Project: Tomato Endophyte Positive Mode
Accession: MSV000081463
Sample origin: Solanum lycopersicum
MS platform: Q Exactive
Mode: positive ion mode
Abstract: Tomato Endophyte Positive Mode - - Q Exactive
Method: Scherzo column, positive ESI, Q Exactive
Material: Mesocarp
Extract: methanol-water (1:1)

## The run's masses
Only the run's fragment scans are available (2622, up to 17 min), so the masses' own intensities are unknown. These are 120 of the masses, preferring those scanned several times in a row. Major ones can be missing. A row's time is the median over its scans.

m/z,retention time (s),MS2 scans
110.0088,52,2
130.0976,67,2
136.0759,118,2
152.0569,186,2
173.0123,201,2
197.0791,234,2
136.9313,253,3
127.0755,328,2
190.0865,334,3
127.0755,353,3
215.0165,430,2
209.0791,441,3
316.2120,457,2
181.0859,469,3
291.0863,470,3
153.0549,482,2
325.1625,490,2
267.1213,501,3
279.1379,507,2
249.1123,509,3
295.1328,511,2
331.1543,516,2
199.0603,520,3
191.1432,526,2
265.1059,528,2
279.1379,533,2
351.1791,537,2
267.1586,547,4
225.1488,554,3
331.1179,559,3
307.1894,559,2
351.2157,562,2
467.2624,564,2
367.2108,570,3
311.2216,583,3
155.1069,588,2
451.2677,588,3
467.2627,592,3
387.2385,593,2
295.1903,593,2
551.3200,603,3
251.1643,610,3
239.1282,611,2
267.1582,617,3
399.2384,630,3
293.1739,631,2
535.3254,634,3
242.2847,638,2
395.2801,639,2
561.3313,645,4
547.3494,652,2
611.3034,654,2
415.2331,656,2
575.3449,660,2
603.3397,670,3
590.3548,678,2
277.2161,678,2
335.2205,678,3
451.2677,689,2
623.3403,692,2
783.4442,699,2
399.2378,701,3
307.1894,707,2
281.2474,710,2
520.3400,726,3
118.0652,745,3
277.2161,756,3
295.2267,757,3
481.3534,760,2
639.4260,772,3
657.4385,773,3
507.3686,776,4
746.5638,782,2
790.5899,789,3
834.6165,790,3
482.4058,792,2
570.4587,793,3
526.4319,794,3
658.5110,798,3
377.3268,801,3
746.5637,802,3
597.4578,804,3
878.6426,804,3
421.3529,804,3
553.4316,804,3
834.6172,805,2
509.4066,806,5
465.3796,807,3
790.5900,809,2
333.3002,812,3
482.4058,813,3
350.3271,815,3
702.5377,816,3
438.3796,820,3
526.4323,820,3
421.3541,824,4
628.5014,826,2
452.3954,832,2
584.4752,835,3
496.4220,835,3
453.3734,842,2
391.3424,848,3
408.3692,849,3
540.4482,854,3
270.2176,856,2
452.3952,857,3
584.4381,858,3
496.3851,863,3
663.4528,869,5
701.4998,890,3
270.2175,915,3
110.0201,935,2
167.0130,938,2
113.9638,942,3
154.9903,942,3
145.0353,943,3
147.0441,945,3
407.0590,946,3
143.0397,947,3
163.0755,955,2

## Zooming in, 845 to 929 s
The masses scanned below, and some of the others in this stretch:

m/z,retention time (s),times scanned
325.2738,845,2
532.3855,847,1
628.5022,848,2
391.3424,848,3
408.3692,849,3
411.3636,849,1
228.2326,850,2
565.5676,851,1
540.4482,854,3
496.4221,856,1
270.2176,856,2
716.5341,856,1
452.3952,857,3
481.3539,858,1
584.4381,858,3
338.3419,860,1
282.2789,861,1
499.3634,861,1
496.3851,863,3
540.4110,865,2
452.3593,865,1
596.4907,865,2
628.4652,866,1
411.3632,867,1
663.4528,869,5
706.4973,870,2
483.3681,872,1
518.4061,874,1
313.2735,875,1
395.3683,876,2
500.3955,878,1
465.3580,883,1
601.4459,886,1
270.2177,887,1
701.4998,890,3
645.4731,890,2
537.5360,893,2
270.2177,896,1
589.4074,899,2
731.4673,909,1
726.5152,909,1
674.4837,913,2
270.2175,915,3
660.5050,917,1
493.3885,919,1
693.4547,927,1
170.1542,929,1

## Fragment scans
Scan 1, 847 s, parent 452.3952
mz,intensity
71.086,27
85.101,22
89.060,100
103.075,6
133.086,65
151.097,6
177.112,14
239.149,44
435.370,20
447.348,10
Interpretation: [M+NH4]+ of C24H50O6; probably CCCCCCCCCCCCCCOCCOCCOCCOCCOCCO or a near isomer. Likely class: Organooxygen compounds.
Peak formulas, by exact mass:
71.086 C5H11+
85.101 C6H13+
103.075 C5H11O2+
151.097 C6H15O4+
239.149 C10H23O6+
435.370 C24H51O6+ loss of NH3

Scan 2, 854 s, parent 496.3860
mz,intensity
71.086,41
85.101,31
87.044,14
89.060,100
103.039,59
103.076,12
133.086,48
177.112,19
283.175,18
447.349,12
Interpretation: [M+NH4]+ of C25H50O8; a weak lead is CCCCCCCCCCCCCOCCOCCOCCOCCOCCOCC(=O)O or something close to it. Likely class: Carboxylic acids and derivatives.
Peak formulas, by exact mass:
71.086 C5H11+
85.101 C6H13+
87.044 C4H7O2+
89.060 C4H9O2+
103.039 C4H7O3+
103.076 C5H11O2+
133.086 C6H13O3+
177.112 C8H17O4+
283.175 C12H27O7+

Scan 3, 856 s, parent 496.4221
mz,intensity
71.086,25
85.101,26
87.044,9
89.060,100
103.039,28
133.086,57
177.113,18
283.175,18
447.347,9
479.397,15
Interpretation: C26H58NO7+; most likely C26H54O7 as [M+NH4]+. No structure assigned. This scan alone may not settle the call.
Structure candidates for C26H54O7 [M+NH4]+, most likely first:
3,6,9,12,15,18-Hexaoxadotriacontan-1-ol, CCCCCCCCCCCCCCOCCOCCOCCOCCOCCOCCO (25%)
CCCCCCCCCCCCC(C)OCCOCCOCCOCCOCCOCCO (in silico) (5%)
other (70%)
Peak formulas, by exact mass:
71.086 C5H11+
85.101 C6H13+
87.044 C4H7O2+
103.039 C4H7O3+
283.175 C12H27O7+

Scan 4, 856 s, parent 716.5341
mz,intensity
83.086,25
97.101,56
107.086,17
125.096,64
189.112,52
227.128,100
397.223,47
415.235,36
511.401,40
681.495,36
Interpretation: Best ion formula, uncertain: C39H74NO10+.
Peak formulas, by exact mass:
83.086 C6H11+
97.101 C7H13+
107.086 C8H11+
125.096 C8H13O+
189.112 C9H17O4+
227.128 C12H19O4+
415.235 C21H35O8+
511.401 C30H55O6+
681.495 C39H69O9+ loss of H2O + NH3

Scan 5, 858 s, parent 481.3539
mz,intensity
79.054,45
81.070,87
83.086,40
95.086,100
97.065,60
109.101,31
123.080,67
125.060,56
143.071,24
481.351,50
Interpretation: Best ion formula, uncertain: C28H49O6+. Possibly formed in the source.
Peak formulas, by exact mass:
79.054 C6H7+
81.070 C6H9+
83.086 C6H11+
95.086 C7H11+
97.065 C6H9O+
109.101 C8H13+
123.080 C8H11O+
125.060 C7H9O2+
143.071 C7H11O3+
481.351 C28H49O6+ (precursor)

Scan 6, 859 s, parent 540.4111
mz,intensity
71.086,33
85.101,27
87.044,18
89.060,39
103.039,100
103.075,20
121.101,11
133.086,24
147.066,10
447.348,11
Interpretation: [M+NH4]+ of C27H54O9; a weak lead is CCCCCCCCCCCCCOCCOCCOCCOCCOCCOCCOCC(=O)O or something close to it. Likely class: Carboxylic acids and derivatives.
Peak formulas, by exact mass:
71.086 C5H11+
85.101 C6H13+
87.044 C4H7O2+
89.060 C4H9O2+
103.039 C4H7O3+
103.075 C5H11O2+
121.101 C9H13+
133.086 C6H13O3+
147.066 C6H11O4+

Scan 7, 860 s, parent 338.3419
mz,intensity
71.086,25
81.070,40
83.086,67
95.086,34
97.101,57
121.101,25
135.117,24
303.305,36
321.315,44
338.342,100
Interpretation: C22H44NO+; most likely C22H43NO as [M+H]+. No structure assigned. Likely class: Fatty Acyls.
Peak formulas, by exact mass:
71.086 C5H11+
81.070 C6H9+
83.086 C6H11+
95.086 C7H11+
97.101 C7H13+
121.101 C9H13+
135.117 C10H15+
303.305 C22H39+ loss of H2O + NH3
321.315 C22H41O+ loss of NH3
338.342 C22H44NO+ (precursor)

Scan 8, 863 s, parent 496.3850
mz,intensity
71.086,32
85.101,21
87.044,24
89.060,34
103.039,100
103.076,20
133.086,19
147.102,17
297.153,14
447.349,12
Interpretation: [M+NH4]+ of C25H50O8; a weak lead is CCCCCCCCCCCCCOCCOCCOCCOCCOCCOCC(=O)O or something close to it. Likely class: Carboxylic acids and derivatives.
Peak formulas, by exact mass:
71.086 C5H11+
85.101 C6H13+
87.044 C4H7O2+
89.060 C4H9O2+
103.039 C4H7O3+
103.076 C5H11O2+
133.086 C6H13O3+
147.102 C7H15O3+

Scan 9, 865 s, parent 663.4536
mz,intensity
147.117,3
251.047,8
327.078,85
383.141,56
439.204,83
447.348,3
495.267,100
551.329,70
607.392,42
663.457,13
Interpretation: Neutral losses: C4H8 to 607.392. Candidate ion formulas, none certain: C42H64O4P+ 0.61. The first would be C42H63O4P as [M+H]+. If C42H64O4P+: assigned ions: 607.392 C38H56O4P+, 551.329 C34H48O4P+, 495.267 C30H40O4P+, 439.204 C26H32O4P+, 383.141 C22H24O4P+, 327.078 C18H16O4P+, 251.047 C12H12O4P+.

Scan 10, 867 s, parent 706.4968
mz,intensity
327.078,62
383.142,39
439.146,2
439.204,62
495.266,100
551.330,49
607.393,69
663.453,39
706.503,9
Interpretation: Candidate ion formulas, none certain: C44H69NO4P+ 0.09.

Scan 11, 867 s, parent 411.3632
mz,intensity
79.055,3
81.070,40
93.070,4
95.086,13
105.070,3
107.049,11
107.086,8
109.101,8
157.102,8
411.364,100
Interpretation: [M+H]+ of C29H46O; a weak lead is Stigmasta-3,5-dien-7-one, CCC(CCC(C)C1CCC2C3C(=O)C=C4C=CCCC4(C)C3CCC12C)C(C)C or something close to it. Likely class: Steroids and steroid derivatives.
Structure candidates for C29H46O [M+H]+, most likely first:
Stigmasta-3,5-dien-7-one, CCC(CCC(C)C1CCC2C3C(=O)C=C4C=CCCC4(C)C3CCC12C)C(C)C (41%)
Stigmasta-4,6-dien-3-one, CCC(CCC(C)C1CCC2C3C=CC4=CC(=O)CCC4(C)C3CCC12C)C(C)C (14%)
CCC(CCC(C)C1CCC2C3CC(=O)C4=CC=CCC4(C)C3CCC12C)C(C)C (4%)
other (41%)
Peak formulas, by exact mass:
79.055 C6H7+
81.070 C6H9+
93.070 C7H9+
95.086 C7H11+
105.070 C8H9+
107.049 C7H7O+
107.086 C8H11+
109.101 C8H13+
157.102 C12H13+
411.364 C29H47O+ (precursor)

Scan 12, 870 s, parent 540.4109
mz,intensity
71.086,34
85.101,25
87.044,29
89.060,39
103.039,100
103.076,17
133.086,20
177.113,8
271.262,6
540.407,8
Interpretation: [M+NH4]+ of C27H54O9; a weak lead is CCCCCCCCCCCCCOCCOCCOCCOCCOCCOCCOCC(=O)O or something close to it. Likely class: Carboxylic acids and derivatives.
Peak formulas, by exact mass:
71.086 C5H11+
85.101 C6H13+
87.044 C4H7O2+
89.060 C4H9O2+
103.039 C4H7O3+
103.076 C5H11O2+
133.086 C6H13O3+
177.113 C8H17O4+
540.407 C27H58NO9+ (precursor)

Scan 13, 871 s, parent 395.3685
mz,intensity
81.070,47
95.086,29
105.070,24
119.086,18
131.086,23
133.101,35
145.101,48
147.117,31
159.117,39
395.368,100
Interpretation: C29H47+; most likely C29H50O2 as [M+H-2H2O]+. No structure assigned. Likely class: Steroids and steroid derivatives.
Peak formulas, by exact mass:
81.070 C6H9+
95.086 C7H11+
105.070 C8H9+
119.086 C9H11+
131.086 C10H11+
133.101 C10H13+
145.101 C11H13+
147.117 C11H15+
159.117 C12H15+
395.368 C29H47+ (precursor)

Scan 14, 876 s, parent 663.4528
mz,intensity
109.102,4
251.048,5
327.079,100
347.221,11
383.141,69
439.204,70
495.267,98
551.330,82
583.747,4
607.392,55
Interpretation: Neutral losses: C4H8 to 607.392. Candidate ion formulas, none certain: C42H64O4P+ 0.40.

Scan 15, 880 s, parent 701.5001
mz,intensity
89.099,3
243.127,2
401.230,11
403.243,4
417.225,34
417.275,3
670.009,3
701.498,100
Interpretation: Best ion formula, uncertain: C40H70NaO8+. This scan alone may not settle the call.
Peak formulas, by exact mass:
401.230 C22H34NaO5+
417.225 C22H34NaO6+
701.498 C40H70NaO8+ (precursor)

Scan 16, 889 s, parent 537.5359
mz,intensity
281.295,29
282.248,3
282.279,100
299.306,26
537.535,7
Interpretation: [M+H]+ of C34H68N2O2; probably N-[2-(hexadecanoylamino)ethyl]hexadecanamide, CCCCCCCCCCCCCCCC(=O)NCCNC(=O)CCCCCCCCCCCCCCC or a near isomer. Likely class: Fatty Acyls.
Peak formulas, by exact mass:
281.295 C18H37N2+
282.279 C18H36NO+
299.306 C18H39N2O+
537.535 C34H69N2O2+ (precursor)

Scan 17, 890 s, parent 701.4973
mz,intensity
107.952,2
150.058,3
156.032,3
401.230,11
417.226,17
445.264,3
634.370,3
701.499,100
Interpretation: Best ion formula, uncertain: C40H70NaO8+. This scan alone may not settle the call.
Peak formulas, by exact mass:
401.230 C22H34NaO5+
417.226 C22H34NaO6+
701.499 C40H70NaO8+ (precursor)

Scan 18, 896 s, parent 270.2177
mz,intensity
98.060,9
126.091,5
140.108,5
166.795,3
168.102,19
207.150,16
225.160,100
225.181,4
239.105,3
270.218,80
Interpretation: C14H28N3O2+; most likely C14H27N3O2 as [M+H]+. No structure assigned.
Peak formulas, by exact mass:
98.060 C5H8NO+ loss of C9H20N2O
126.091 C7H12NO+ loss of C7H16N2O
140.108 C8H14NO+ loss of C6H14N2O
168.102 C9H14NO2+ loss of C5H14N2
207.150 C12H19N2O+
225.160 C12H21N2O2+ loss of C2H7N
270.218 C14H28N3O2+ (precursor)

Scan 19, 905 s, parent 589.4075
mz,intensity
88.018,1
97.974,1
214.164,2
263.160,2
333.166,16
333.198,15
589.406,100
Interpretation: Best ion formula, uncertain: C30H62KO8+. Another ion of the same compound would help confirm this.

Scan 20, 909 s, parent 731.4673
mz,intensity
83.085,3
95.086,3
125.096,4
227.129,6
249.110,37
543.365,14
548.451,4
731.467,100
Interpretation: Fragments with one fitting formula: 125.096 C8H13O+, 95.086 C7H11+, 83.085 C6H11+.

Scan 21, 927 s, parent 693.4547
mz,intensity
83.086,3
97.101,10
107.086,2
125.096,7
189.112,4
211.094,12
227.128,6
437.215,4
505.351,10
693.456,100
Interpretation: Best ion formula, uncertain: C37H66NaO10+.
Peak formulas, by exact mass:
83.086 C6H11+
97.101 C7H13+
107.086 C8H11+
125.096 C8H13O+
189.112 C9H17O4+
211.094 C9H16NaO4+
227.128 C12H19O4+
437.215 C21H34NaO8+
505.351 C28H50NaO6+ loss of C9H16O4
693.456 C37H66NaO10+ (precursor)

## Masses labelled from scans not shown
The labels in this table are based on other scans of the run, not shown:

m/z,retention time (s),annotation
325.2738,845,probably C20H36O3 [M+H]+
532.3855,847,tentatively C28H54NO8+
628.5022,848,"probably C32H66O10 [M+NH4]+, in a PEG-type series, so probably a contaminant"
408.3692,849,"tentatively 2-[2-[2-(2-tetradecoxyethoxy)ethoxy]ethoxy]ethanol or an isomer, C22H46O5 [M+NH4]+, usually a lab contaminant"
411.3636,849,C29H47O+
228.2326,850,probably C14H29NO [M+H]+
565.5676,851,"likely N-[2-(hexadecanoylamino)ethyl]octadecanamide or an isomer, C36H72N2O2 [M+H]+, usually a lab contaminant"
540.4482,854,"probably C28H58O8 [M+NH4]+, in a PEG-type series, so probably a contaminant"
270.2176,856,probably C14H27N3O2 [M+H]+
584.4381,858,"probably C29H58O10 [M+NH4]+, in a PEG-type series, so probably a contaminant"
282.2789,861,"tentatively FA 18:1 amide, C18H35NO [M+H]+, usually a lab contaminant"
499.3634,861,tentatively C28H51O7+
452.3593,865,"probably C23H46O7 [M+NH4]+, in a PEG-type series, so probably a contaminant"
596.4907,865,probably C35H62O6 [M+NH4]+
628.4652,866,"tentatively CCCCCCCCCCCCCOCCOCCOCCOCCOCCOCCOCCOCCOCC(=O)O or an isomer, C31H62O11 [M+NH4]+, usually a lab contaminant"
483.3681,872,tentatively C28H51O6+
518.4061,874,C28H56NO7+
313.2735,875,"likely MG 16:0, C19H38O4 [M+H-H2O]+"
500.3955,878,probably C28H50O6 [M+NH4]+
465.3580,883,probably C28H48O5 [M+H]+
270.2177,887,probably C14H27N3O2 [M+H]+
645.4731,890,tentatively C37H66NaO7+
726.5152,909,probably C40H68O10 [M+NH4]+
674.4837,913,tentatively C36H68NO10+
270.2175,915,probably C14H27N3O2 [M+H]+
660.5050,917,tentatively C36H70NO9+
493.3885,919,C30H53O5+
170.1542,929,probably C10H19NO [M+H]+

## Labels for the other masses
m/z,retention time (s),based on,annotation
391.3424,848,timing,"probably [M+H]+ of the molecule that gives 408.3692 (C22H46O5), usually a lab contaminant"
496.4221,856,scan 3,"probably C26H54O7 [M+NH4]+, in a PEG-type series, so probably a contaminant"
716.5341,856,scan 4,tentatively C39H74NO10+
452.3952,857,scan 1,"likely CCCCCCCCCCCCCCOCCOCCOCCOCCOCCO or an isomer, C24H50O6 [M+NH4]+, usually a lab contaminant"
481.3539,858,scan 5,tentatively C28H49O6+
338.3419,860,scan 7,probably C22H43NO [M+H]+
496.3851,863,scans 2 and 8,"tentatively CCCCCCCCCCCCCOCCOCCOCCOCCOCCOCC(=O)O or an isomer, C25H50O8 [M+NH4]+, usually a lab contaminant"
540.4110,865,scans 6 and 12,"tentatively CCCCCCCCCCCCCOCCOCCOCCOCCOCCOCCOCC(=O)O or an isomer, C27H54O9 [M+NH4]+, usually a lab contaminant"
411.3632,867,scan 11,"tentatively Stigmasta-3,5-dien-7-one or an isomer, C29H46O [M+H]+"
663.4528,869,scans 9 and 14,unknown
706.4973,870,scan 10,unknown
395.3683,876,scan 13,probably C29H50O2 [M+H-2H2O]+
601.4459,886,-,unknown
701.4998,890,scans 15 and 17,tentatively C40H70NaO8+
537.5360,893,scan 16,"likely N-[2-(hexadecanoylamino)ethyl]hexadecanamide or an isomer, C34H68N2O2 [M+H]+, usually a lab contaminant"
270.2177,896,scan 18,probably C14H27N3O2 [M+H]+
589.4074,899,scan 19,tentatively C30H62KO8+
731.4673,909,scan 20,unknown
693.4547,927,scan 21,tentatively C37H66NaO10+

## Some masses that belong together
- At 849 s, 2 masses probably come from one molecule, tentatively 2-[2-[2-(2-tetradecoxyethoxy)ethoxy]ethoxy]ethanol or an isomer (C22H46O5), usually a lab contaminant: 408.3692 [M+NH4]+ and 391.3424 [M+H]+.